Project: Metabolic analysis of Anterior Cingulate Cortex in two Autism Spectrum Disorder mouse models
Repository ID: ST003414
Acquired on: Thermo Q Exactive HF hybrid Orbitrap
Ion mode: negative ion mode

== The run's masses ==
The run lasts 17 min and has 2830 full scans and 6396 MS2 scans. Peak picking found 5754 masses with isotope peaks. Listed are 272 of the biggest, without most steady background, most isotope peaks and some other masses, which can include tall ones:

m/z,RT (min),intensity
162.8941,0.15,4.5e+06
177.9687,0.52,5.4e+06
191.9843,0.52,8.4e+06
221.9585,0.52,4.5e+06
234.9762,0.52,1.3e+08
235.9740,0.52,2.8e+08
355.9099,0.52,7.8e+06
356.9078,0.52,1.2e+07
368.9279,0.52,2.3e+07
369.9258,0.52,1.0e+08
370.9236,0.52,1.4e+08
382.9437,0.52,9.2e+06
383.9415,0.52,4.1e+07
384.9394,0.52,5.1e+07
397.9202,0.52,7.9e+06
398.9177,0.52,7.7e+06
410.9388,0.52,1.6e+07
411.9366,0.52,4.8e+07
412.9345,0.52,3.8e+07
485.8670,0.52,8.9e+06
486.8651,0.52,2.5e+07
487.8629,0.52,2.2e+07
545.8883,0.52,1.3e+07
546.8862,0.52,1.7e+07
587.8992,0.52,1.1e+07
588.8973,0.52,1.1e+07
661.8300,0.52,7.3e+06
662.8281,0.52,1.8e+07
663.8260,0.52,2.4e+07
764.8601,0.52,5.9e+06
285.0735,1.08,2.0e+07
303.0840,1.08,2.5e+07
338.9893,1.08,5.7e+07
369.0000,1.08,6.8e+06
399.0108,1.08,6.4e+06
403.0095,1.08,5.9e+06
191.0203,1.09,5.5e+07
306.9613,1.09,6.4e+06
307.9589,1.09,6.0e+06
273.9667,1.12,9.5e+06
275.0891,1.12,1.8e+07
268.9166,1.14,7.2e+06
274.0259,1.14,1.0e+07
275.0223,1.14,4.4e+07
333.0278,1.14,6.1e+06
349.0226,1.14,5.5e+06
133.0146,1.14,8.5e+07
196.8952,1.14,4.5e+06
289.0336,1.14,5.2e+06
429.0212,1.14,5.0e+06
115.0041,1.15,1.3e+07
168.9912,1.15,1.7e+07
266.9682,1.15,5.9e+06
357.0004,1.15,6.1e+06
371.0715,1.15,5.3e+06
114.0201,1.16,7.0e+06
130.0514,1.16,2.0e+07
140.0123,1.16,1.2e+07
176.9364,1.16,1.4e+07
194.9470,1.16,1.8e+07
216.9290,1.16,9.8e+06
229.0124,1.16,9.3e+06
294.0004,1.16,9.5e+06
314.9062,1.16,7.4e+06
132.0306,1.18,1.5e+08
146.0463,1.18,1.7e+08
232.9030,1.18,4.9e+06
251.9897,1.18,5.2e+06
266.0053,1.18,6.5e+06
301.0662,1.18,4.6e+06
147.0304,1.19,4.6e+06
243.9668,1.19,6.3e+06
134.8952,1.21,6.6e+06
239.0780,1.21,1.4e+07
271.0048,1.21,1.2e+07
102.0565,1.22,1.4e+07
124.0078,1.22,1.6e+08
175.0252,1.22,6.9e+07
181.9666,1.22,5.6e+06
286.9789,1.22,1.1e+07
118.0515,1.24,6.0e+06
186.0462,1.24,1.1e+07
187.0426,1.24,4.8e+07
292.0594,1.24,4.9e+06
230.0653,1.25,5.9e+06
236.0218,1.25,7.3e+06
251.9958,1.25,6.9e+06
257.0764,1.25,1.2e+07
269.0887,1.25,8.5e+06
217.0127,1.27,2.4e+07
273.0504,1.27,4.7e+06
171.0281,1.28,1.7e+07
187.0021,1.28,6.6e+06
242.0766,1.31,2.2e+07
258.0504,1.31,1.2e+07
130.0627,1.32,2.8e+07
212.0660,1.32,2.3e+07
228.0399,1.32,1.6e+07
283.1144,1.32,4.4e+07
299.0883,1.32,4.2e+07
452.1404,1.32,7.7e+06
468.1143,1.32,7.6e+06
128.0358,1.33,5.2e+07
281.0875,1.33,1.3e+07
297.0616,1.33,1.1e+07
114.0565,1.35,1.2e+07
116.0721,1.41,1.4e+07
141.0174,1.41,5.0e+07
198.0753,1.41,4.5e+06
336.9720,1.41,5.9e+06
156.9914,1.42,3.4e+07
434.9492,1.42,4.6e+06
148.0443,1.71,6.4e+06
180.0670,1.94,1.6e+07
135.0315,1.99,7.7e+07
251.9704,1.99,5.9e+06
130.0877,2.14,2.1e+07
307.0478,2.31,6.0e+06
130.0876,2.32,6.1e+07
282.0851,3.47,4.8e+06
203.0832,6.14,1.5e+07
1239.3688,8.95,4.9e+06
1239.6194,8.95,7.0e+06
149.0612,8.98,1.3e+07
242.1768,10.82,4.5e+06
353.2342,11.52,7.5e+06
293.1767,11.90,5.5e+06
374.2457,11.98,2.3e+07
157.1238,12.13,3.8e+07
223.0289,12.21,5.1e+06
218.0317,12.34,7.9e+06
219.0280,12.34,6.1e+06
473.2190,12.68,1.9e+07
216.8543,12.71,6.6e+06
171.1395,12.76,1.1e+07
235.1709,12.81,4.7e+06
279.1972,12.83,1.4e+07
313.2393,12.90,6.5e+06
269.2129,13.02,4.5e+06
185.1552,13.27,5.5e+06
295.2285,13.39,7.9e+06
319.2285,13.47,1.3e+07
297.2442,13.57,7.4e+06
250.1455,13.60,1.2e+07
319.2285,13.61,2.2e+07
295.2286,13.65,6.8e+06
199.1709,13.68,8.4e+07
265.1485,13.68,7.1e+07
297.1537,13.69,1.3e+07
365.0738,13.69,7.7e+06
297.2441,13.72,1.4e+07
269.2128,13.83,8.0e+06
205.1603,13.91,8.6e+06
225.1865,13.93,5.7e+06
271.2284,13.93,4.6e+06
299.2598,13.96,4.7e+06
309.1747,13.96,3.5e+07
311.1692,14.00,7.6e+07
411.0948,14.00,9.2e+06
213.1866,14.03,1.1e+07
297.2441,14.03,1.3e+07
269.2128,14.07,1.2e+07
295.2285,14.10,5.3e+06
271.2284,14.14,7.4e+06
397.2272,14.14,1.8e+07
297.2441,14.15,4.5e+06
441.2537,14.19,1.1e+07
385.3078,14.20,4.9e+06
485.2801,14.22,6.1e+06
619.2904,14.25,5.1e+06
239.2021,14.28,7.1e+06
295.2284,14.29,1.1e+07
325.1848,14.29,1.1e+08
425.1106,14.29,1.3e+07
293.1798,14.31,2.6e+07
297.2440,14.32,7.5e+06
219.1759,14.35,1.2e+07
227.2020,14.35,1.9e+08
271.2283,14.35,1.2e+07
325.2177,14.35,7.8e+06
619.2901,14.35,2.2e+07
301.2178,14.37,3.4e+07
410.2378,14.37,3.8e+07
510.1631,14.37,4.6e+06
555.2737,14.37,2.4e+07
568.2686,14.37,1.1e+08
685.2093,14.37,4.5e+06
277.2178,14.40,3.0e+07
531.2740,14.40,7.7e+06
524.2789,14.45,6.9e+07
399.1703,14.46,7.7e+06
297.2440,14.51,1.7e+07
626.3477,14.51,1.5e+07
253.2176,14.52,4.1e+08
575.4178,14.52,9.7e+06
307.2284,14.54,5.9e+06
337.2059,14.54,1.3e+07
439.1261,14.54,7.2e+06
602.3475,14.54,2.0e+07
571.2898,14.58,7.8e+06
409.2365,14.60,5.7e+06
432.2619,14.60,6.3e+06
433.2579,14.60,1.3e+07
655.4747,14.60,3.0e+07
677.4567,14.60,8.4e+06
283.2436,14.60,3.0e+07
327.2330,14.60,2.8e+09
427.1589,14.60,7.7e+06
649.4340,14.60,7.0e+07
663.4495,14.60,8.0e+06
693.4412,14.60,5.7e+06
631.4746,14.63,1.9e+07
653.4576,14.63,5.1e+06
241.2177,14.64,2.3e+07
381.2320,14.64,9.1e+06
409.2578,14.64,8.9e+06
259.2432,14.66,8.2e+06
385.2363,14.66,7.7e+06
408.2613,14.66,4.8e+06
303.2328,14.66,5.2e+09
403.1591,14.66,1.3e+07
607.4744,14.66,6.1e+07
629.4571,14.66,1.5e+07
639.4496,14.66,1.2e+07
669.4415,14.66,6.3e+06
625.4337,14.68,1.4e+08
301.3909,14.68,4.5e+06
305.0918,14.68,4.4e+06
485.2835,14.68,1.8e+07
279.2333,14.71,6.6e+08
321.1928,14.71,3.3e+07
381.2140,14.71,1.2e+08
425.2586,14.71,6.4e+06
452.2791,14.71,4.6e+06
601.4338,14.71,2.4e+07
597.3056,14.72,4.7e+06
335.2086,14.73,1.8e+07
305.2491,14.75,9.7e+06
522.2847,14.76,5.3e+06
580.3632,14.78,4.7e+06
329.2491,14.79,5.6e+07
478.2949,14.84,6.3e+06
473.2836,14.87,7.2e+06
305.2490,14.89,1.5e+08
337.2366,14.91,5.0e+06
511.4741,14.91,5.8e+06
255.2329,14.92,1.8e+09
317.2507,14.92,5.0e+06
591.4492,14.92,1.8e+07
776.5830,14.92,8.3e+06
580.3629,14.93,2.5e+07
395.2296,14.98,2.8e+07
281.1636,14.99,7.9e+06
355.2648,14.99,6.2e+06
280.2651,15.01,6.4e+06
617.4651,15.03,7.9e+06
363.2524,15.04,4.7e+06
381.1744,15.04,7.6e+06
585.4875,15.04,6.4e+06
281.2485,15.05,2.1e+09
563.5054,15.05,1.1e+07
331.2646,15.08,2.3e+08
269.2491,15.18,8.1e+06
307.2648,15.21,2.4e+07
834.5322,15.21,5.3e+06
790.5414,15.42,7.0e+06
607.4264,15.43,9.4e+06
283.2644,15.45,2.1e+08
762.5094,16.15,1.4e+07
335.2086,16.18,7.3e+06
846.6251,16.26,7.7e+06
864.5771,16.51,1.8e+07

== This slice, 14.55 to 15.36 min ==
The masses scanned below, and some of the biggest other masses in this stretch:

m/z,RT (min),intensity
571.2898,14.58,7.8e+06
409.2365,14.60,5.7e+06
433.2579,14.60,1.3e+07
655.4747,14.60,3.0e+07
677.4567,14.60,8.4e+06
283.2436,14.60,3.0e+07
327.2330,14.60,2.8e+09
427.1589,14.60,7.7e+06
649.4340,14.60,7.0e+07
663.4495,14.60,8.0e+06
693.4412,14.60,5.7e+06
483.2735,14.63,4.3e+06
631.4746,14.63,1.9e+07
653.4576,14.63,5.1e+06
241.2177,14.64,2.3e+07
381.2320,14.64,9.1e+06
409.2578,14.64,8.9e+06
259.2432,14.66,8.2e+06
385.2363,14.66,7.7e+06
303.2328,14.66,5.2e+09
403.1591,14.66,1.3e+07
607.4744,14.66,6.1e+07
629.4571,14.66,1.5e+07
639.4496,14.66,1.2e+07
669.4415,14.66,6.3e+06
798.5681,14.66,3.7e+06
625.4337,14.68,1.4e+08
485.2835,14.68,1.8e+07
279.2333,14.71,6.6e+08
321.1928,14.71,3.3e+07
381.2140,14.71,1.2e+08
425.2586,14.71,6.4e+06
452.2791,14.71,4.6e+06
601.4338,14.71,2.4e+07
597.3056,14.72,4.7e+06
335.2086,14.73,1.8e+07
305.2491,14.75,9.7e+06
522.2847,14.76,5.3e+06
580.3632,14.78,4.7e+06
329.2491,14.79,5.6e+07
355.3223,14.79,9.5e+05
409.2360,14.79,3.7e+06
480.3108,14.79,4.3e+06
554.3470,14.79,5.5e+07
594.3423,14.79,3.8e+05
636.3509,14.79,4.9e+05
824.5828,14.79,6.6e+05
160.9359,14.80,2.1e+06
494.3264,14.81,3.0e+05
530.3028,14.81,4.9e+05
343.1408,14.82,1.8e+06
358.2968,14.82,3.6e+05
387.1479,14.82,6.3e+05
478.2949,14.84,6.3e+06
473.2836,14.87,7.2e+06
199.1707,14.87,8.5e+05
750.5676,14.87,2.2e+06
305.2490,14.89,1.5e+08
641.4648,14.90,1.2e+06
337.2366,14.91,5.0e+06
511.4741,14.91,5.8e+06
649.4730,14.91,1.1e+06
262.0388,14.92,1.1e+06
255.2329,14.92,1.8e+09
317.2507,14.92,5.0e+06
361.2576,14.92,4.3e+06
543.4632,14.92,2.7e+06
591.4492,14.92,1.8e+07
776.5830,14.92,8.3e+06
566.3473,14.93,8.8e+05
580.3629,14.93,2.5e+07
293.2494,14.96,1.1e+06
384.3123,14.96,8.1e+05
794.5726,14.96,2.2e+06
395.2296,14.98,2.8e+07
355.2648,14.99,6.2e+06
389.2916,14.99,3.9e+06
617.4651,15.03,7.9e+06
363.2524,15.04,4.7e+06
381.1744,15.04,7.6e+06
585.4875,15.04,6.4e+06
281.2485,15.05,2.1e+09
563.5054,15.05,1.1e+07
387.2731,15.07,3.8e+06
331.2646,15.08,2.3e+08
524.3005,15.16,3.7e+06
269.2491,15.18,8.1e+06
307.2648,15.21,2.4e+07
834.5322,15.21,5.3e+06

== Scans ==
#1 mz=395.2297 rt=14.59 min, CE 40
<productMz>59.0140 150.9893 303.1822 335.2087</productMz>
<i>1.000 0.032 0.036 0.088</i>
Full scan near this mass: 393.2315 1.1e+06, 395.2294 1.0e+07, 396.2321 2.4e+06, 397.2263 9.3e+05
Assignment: Assigned product ions: 335.2087 C16H31O7-, 59.0140 C2H3O2-. Level 4: C18H35O9-.

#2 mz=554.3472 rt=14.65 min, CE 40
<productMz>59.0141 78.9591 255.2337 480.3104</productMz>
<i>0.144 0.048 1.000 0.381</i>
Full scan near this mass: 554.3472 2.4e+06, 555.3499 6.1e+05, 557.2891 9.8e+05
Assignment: Assigned product ions: 480.3104 C23H47NO7P-, 255.2337 C16H31O2-, 78.9591 O3P-, 59.0141 C2H3O2-. Composition C26H53NO9P-; not identified further. (p = 1.00) Likely class: Glycerophospholipids.

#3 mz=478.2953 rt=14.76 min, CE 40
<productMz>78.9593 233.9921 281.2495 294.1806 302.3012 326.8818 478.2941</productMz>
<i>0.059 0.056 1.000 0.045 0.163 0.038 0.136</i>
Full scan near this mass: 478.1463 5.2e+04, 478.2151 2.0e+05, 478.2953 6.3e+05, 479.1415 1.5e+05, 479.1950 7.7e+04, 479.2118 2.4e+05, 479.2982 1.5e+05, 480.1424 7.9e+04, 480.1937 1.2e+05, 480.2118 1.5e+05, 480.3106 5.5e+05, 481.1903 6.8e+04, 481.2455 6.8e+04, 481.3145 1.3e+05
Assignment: Fragment formulas: 281.2495 C18H33O2-, 78.9593 O3P-. Likely formula C23H46NO7P ([M-H]-, ion C23H45NO7P-). (p = 0.81) Likely class: Glycerophospholipids.

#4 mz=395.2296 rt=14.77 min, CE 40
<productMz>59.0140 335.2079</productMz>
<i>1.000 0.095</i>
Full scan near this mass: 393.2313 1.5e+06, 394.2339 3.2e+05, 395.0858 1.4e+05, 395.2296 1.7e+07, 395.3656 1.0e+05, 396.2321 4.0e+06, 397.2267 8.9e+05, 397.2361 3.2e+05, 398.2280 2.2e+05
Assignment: Assigned product ions: 335.2079 C16H31O7-, 59.0140 C2H3O2-. Precursor ion composition C18H35O9-; no structure assigned.

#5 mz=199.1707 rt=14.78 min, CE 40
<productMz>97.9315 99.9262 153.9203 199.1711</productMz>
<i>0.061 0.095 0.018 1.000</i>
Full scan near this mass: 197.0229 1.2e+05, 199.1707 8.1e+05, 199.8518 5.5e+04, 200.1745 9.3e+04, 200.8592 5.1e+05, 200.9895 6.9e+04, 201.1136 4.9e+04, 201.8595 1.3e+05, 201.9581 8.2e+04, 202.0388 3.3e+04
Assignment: Tentative composition C12H23O2-.

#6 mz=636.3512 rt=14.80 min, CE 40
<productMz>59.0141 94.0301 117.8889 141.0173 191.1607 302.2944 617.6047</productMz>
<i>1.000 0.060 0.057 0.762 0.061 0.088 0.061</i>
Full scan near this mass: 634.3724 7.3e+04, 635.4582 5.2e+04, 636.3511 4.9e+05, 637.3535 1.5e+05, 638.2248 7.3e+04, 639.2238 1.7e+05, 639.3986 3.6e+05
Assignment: No confident match or formula.

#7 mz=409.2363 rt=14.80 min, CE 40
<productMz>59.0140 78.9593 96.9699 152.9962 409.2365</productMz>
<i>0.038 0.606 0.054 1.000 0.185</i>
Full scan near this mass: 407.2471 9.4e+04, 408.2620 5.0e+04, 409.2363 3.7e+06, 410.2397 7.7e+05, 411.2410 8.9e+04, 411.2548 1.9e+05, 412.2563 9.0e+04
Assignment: Fragments: 152.9962 C3H6O5P-, 96.9699 H2O4P-, 78.9593 O3P-. Likely the lipid LPA 16:0 (C19H39O7P, [M-H]-). (p = 0.84)

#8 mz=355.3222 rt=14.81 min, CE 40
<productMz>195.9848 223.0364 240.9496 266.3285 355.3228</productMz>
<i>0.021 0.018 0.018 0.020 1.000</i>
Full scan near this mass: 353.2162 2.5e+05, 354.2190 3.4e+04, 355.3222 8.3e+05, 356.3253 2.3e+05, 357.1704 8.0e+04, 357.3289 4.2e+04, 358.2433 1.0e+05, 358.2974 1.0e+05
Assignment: Tentative composition C22H43O3-. A better scan would help confirm this.

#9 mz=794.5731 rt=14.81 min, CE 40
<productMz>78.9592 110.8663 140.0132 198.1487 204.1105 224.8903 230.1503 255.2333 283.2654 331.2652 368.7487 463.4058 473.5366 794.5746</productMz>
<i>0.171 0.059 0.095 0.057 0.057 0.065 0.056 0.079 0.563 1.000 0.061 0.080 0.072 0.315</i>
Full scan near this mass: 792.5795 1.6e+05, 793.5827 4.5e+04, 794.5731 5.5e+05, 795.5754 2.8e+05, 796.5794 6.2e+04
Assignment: Assigned ions: 331.2652 C22H35O2-, 283.2654 C18H35O2-, 255.2333 C16H31O2-, 140.0132 C2H7NO4P-, 78.9592 O3P-. Fragments are those of a phosphatidylethanolamine. Mass fits PE 18:0_22:4, C45H82NO8P, as [M-H]-.

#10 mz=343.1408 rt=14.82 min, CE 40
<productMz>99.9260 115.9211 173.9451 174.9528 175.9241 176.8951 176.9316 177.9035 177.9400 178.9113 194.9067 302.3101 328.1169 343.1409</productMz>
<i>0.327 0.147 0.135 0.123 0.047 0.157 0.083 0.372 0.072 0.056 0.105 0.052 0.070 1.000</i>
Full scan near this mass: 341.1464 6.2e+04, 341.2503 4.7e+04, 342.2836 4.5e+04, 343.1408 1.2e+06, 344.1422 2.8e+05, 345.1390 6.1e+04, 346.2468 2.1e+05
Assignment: Likely metal adduct ion. (p = 0.76)

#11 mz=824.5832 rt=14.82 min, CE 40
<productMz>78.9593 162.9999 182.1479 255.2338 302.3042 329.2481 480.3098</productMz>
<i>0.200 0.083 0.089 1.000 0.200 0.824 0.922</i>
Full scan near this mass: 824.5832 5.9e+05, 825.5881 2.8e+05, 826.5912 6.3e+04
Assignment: Fragments: 480.3098 C23H47NO7P-, 255.2338 C16H31O2-, 78.9593 O3P-. Likely formula C45H82NO7P ([M+HCOO]-, ion C46H83NO9P-). (p = 0.86) Likely class: Glycerophospholipids.

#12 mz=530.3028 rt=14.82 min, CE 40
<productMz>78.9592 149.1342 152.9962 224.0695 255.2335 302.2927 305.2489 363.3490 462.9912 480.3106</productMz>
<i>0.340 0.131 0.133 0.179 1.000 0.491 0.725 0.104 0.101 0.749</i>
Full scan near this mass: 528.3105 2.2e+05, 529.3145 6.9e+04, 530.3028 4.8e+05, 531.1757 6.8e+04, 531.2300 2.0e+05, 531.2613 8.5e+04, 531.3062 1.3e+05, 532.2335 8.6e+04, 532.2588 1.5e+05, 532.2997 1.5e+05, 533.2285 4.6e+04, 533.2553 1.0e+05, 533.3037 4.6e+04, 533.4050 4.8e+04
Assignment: Comes out with scan 2, and the two masses fit one molecule, C24H50NO7P, as [M+CH3COO]- there and [M+Cl]- here. Peaks explained: 255.2335 C16H31O2-, 149.1342 C11H17-. Likely the lipid LPC 16:0 (C24H50NO7P, [M+Cl]-). (p = 0.83)

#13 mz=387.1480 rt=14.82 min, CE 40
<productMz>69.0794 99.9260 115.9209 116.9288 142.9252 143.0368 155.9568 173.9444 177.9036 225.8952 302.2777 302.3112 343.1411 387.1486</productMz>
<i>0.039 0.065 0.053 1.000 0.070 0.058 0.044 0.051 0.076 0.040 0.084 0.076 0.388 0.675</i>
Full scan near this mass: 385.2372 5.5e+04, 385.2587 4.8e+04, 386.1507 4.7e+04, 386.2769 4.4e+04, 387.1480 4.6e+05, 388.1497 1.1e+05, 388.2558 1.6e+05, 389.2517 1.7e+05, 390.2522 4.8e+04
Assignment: Probably not a sample metabolite as such: iron adduct ion, FeC17H31O6-. (p = 0.52)

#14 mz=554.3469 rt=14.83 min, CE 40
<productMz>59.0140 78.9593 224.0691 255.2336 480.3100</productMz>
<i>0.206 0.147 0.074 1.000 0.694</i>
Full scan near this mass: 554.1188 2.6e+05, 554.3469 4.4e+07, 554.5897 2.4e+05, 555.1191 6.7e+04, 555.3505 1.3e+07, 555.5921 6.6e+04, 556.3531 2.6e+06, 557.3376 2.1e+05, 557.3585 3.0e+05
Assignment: Appears at about the same time as scan 12, and the two masses fit one molecule, C24H50NO7P, as [M+Cl]- there and [M+CH3COO]- here. Assigned product ions: 480.3100 C23H47NO7P-, 255.2336 C16H31O2-, 59.0140 C2H3O2-. Likely the lipid LPC 16:0 (C24H50NO7P, [M+CH3COO]-). (p = 0.76)

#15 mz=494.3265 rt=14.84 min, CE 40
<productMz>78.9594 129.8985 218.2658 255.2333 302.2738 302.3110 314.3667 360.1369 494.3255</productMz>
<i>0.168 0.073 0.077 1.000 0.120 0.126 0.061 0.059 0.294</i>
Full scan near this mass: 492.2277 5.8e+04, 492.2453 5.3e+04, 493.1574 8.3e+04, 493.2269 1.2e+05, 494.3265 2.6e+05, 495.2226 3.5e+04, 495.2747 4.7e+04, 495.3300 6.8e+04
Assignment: Elutes with scan 12, and together they fit one molecule, C24H50NO7P, as [M+Cl]- there and [M-H]- here. The ion is then C24H49NO7P-.

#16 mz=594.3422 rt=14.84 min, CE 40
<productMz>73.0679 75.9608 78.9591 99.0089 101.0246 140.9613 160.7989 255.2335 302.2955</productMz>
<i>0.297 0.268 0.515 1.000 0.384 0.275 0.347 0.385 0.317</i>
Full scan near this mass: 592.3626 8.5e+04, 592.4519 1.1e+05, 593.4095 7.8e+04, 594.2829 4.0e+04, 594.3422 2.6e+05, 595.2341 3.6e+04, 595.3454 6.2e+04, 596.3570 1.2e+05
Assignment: Fragments: 255.2335 C16H31O2-, 101.0246 C4H5O3-, 99.0089 C4H3O3-, 78.9591 O3P-. Likely the lipid PC 20:1;O2 (C28H54NO10P, [M-H]-). (p = 0.71)

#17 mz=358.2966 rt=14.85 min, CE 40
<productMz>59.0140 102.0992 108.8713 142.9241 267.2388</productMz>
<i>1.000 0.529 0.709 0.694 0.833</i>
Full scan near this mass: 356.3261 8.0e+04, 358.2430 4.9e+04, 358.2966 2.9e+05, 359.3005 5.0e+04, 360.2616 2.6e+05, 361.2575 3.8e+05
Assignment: Tentative composition C20H40NO4-. Much of the strong signal is not assigned to this ion.

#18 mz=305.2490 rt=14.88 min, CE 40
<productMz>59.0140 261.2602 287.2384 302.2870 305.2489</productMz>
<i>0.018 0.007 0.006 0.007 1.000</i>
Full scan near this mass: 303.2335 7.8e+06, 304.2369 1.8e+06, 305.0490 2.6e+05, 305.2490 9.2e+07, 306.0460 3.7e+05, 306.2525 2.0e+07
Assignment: Losses from the precursor: H2O to 287.2384, CO2 to 261.2602. Assigned product ions: 287.2384 C20H31O-, 261.2602 C19H33-, 59.0140 C2H3O2-. A weak lead: FA 20:3, C20H34O2, [M-H]-. (p = 0.62)

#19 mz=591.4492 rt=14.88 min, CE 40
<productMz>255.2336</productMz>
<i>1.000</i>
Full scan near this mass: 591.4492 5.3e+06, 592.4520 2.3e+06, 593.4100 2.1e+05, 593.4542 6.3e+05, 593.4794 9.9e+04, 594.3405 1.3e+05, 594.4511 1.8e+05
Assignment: Candidate ion formulas, none certain: C32H63O9-, score 0.75.

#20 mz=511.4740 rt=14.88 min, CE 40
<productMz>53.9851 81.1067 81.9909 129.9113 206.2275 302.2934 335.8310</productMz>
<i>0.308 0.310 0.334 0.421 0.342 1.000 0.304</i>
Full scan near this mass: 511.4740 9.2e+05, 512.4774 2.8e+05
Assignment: Composition C32H63O4-; not identified further. A better scan would help confirm this. Much of the strong signal is not assigned to this ion.

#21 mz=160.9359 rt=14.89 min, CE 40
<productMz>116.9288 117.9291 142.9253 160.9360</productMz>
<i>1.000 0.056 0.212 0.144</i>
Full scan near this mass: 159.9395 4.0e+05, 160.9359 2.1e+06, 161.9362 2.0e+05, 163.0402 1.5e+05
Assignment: Likely inorganic or metal-containing ion. (p = 0.80)

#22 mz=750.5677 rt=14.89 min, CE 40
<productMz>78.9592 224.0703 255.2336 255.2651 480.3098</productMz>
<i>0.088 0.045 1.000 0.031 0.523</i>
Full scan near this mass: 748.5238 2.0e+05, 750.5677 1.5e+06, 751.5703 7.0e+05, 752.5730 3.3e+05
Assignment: Peaks explained: 480.3098 C23H47NO7P-, 255.2336 C16H31O2-, 224.0703 C7H15NO5P-, 78.9592 O3P-. Tentative composition C40H81NO9P-. (p = 0.84) Likely class: Glycerophospholipids.

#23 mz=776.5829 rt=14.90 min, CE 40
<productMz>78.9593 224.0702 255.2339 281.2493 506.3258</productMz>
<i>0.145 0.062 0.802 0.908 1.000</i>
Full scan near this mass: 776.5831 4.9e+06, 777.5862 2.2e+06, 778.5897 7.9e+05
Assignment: Fragments: 506.3258 C25H49NO7P-, 281.2493 C18H33O2-, 255.2339 C16H31O2-, 224.0702 C7H15NO5P-, 78.9593 O3P-. Tentative composition C42H83NO9P-. (p = 0.81)

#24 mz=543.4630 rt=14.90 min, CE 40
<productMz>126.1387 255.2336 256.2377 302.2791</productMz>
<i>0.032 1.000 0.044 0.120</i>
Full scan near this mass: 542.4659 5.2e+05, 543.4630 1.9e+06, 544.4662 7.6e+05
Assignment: Tentative composition C32H63O6-. A better scan would help confirm this. (p = 0.89)

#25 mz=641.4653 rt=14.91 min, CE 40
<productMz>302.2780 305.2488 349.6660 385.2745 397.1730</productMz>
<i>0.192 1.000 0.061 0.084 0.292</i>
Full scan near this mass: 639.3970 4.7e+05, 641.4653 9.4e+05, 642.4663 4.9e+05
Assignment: Tentative composition C36H65O9-. (p = 0.55).
Possible structures for C35H64O7 [M+HCOO]- (probability): Goniothalamicin, CCCCCCCCCCCCCCC(O)C1CCC(C(O)CCC(O)CCCCCC(O)CC2=CC(C)OC2=O)O1, p=0.11; Annonacin, CCCCCCCCCCCCC(O)C1CCC(C(O)CCCCC(O)CCCCCC(O)CC2=CC(C)OC2=O)O1, p=0.03; not listed, p=0.86

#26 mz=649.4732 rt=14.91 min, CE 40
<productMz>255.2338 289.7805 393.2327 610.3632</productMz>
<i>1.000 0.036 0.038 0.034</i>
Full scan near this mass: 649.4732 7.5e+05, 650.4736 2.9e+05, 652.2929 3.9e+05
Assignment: Candidate ion formulas, none certain: C37H66N2O5P-, score 0.29.

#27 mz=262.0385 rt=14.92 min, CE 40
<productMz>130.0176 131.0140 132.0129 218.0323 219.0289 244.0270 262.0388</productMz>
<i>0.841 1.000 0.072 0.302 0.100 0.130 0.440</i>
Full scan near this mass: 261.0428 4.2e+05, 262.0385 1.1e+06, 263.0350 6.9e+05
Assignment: Likely metal adduct ion. (p = 0.60)

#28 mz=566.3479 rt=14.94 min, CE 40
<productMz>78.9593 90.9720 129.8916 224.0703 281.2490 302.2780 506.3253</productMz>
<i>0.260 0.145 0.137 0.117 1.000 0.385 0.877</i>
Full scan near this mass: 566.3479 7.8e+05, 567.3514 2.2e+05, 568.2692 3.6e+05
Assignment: Fragments: 506.3253 C25H49NO7P-, 281.2490 C18H33O2-, 224.0703 C7H15NO5P-, 78.9593 O3P-. Fragments are those of a lysophosphatidylcholine. Mass fits LPC 18:1, C26H52NO7P, as [M+HCOO]-.

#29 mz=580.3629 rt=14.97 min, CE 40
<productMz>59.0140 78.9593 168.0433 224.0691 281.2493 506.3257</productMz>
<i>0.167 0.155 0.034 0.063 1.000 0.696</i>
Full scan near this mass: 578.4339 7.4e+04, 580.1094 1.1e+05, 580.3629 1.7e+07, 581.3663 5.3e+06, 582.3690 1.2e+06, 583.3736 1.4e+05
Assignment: Appears at about the same time as scan 28, and the two masses fit one molecule, C26H52NO7P, as [M+HCOO]- there and [M+CH3COO]- here. Fragment formulas: 506.3257 C25H49NO7P-, 281.2493 C18H33O2-, 224.0691 C7H15NO5P-, 78.9593 O3P-, 59.0140 C2H3O2-. A weak lead: LPC 18:1, C26H52NO7P, [M+CH3COO]-. (p = 0.57)

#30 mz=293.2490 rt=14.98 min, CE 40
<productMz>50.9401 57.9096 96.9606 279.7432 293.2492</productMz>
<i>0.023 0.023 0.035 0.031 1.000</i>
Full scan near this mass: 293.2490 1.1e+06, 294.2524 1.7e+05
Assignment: Tentative composition C19H33O2-.

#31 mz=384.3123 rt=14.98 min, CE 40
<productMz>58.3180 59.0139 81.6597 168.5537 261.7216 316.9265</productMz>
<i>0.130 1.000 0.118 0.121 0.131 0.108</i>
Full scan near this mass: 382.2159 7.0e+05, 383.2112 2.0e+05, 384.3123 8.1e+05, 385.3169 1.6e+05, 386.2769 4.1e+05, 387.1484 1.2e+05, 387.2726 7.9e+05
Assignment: Tentative composition C22H42NO4-. A better scan would help confirm this. (p = 0.83).
Possible structures for C22H43NO4 [M-H]- (probability): [(2R,3S)-2-acetamido-1-hydroxyoctadecan-3-yl] acetate, CCCCCCCCCCCCCCCC(OC(C)=O)C(CO)NC(C)=O, p=0.09; 1,2-diacetylsphingosine, CCCCCCCCCCCCCCCC(O)C(COC(C)=O)NC(C)=O, p=0.04; not listed, p=0.87

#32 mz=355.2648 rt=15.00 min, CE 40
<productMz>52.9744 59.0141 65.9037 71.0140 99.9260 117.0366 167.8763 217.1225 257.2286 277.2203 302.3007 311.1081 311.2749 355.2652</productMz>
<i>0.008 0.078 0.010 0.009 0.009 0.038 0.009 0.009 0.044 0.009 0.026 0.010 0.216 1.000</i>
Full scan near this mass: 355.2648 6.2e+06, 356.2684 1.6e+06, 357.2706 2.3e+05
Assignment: Losses from the precursor: CO2 to 311.2749. Fragment formulas: 311.2749 C23H35-, 257.2286 C19H29-, 71.0140 C3H3O2-, 59.0141 C2H3O2-. A weak lead: FA 24:6, C24H36O2, [M-H]-. (p = 0.60)

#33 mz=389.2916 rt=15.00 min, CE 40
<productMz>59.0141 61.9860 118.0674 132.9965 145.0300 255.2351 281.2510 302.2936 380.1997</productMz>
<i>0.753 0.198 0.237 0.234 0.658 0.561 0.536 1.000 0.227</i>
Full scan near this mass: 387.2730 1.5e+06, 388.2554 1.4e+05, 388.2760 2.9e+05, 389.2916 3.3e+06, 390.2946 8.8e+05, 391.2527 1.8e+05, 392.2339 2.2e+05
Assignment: Tentative composition C21H41O6-.

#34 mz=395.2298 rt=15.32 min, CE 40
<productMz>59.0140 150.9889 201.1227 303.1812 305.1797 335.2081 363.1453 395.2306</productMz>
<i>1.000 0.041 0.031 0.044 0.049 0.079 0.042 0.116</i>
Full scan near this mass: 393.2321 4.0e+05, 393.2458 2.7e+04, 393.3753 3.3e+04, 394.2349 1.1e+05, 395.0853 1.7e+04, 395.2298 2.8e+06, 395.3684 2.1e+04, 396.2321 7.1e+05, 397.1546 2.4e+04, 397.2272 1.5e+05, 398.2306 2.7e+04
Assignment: Tentative composition C18H35O9-. Another ion of the same compound would help confirm this. (p = 0.73)

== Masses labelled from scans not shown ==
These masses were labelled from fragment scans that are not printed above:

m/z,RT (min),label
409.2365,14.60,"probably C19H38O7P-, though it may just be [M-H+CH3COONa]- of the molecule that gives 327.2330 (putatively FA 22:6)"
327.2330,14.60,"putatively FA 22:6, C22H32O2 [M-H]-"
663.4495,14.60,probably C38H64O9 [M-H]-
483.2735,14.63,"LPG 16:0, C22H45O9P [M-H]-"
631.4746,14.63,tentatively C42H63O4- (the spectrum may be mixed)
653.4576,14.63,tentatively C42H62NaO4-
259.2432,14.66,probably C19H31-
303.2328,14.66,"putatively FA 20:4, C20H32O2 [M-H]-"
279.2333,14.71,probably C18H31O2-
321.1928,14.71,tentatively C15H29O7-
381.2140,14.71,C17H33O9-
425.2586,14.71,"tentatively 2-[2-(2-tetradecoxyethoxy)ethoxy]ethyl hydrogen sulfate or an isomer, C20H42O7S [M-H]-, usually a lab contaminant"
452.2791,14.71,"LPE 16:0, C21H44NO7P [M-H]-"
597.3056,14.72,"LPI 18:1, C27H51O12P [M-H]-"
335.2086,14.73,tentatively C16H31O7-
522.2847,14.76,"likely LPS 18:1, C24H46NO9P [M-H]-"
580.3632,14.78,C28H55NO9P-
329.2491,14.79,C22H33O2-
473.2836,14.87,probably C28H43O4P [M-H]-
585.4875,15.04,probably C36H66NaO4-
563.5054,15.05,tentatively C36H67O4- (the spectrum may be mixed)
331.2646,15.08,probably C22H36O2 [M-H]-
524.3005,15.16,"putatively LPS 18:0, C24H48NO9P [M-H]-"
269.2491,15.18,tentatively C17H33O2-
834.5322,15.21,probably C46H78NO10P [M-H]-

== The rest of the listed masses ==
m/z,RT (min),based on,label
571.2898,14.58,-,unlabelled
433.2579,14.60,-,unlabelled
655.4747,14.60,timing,probably [2M-H]- of the molecule that gives 327.2330 (putatively FA 22:6)
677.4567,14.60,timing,probably [2M+Na-2H]- of the molecule that gives 327.2330 (putatively FA 22:6)
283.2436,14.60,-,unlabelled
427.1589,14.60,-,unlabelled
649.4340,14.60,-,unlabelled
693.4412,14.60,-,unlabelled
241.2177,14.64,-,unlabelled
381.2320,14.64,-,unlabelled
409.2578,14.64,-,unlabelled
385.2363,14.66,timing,probably [M-H+CH3COONa]- of the molecule that gives 303.2328 (putatively FA 20:4)
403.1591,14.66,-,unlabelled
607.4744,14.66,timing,probably [2M-H]- of the molecule that gives 303.2328 (putatively FA 20:4)
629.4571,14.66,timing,probably [2M+Na-2H]- of the molecule that gives 303.2328 (putatively FA 20:4)
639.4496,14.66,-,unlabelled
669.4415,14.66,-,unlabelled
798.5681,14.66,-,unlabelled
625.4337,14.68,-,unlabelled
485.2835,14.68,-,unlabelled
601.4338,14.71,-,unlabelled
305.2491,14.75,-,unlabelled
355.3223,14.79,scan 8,tentatively C22H43O3-
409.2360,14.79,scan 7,"likely LPA 16:0, C19H39O7P [M-H]-"
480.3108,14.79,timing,probably an in-source fragment of the molecule that gives 554.3470 (likely LPC 16:0)
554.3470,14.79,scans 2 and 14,"likely LPC 16:0, C24H50NO7P [M+CH3COO]-"
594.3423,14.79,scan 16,"likely PC 20:1;O2, C28H54NO10P [M-H]-"
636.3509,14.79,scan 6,unlabelled
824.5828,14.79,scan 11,probably C45H82NO7P [M+HCOO]-
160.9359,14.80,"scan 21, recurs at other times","probably an inorganic or metal-containing ion (perhaps background, or a peak's tail)"
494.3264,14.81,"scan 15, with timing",probably [M-H]- of the molecule that gives 554.3470 (likely LPC 16:0)
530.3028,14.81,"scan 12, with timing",probably [M+Cl]- of the molecule that gives 554.3470 (likely LPC 16:0)
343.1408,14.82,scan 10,probably a metal adduct ion
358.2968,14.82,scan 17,tentatively C20H40NO4- (the spectrum may be mixed)
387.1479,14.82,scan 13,probably an iron adduct ion
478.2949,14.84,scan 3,probably C23H46NO7P [M-H]-
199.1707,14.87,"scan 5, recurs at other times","tentatively C12H23O2- (perhaps background, or a peak's tail)"
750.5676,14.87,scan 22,tentatively C40H81NO9P-
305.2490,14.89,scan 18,"tentatively FA 20:3, C20H34O2 [M-H]-"
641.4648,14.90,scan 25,tentatively C36H65O9-
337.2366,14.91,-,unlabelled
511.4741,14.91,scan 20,probably C32H63O4- (the spectrum may be mixed)
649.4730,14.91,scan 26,unlabelled
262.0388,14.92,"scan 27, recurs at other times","probably a metal adduct ion (perhaps background, or a peak's tail)"
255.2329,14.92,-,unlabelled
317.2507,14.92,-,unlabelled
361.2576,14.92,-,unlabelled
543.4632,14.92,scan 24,tentatively C32H63O6-
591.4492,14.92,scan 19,unlabelled
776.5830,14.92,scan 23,tentatively C42H83NO9P-
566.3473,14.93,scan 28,"LPC 18:1, C26H52NO7P [M+HCOO]-"
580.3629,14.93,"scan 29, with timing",probably [M+CH3COO]- of the molecule that gives 566.3473 (LPC 18:1)
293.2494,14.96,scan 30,tentatively C19H33O2-
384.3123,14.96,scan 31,tentatively C22H42NO4-
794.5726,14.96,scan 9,"PE 18:0_22:4, C45H82NO8P [M-H]-"
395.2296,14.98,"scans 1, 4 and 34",C18H35O9-
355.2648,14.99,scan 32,"tentatively FA 24:6, C24H36O2 [M-H]-"
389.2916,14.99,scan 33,tentatively C21H41O6-
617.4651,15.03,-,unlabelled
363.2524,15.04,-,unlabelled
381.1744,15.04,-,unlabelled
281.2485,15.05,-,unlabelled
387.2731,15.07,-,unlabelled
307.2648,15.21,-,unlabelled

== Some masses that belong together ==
- At 14.60 min, 3 masses probably come from one molecule, putatively FA 22:6 (C22H32O2): 327.2330 [M-H]-, 655.4747 [2M-H]- and 677.4567 [2M+Na-2H]-.
- At 14.66 min, 4 masses probably come from one molecule, putatively FA 20:4 (C20H32O2): 303.2328 [M-H]-, 385.2363 [M-H+CH3COONa]-, 607.4744 [2M-H]- and 629.4571 [2M+Na-2H]-.
- At 14.79 min, 4 masses probably come from one molecule, likely LPC 16:0 (C24H50NO7P): 554.3470 [M+CH3COO]-, 494.3264 [M-H]-, 530.3028 [M+Cl]- and 480.3108 fragment.
- At 14.93 min, 2 masses probably come from one molecule, LPC 18:1 (C26H52NO7P): 566.3473 [M+HCOO]- and 580.3629 [M+CH3COO]-.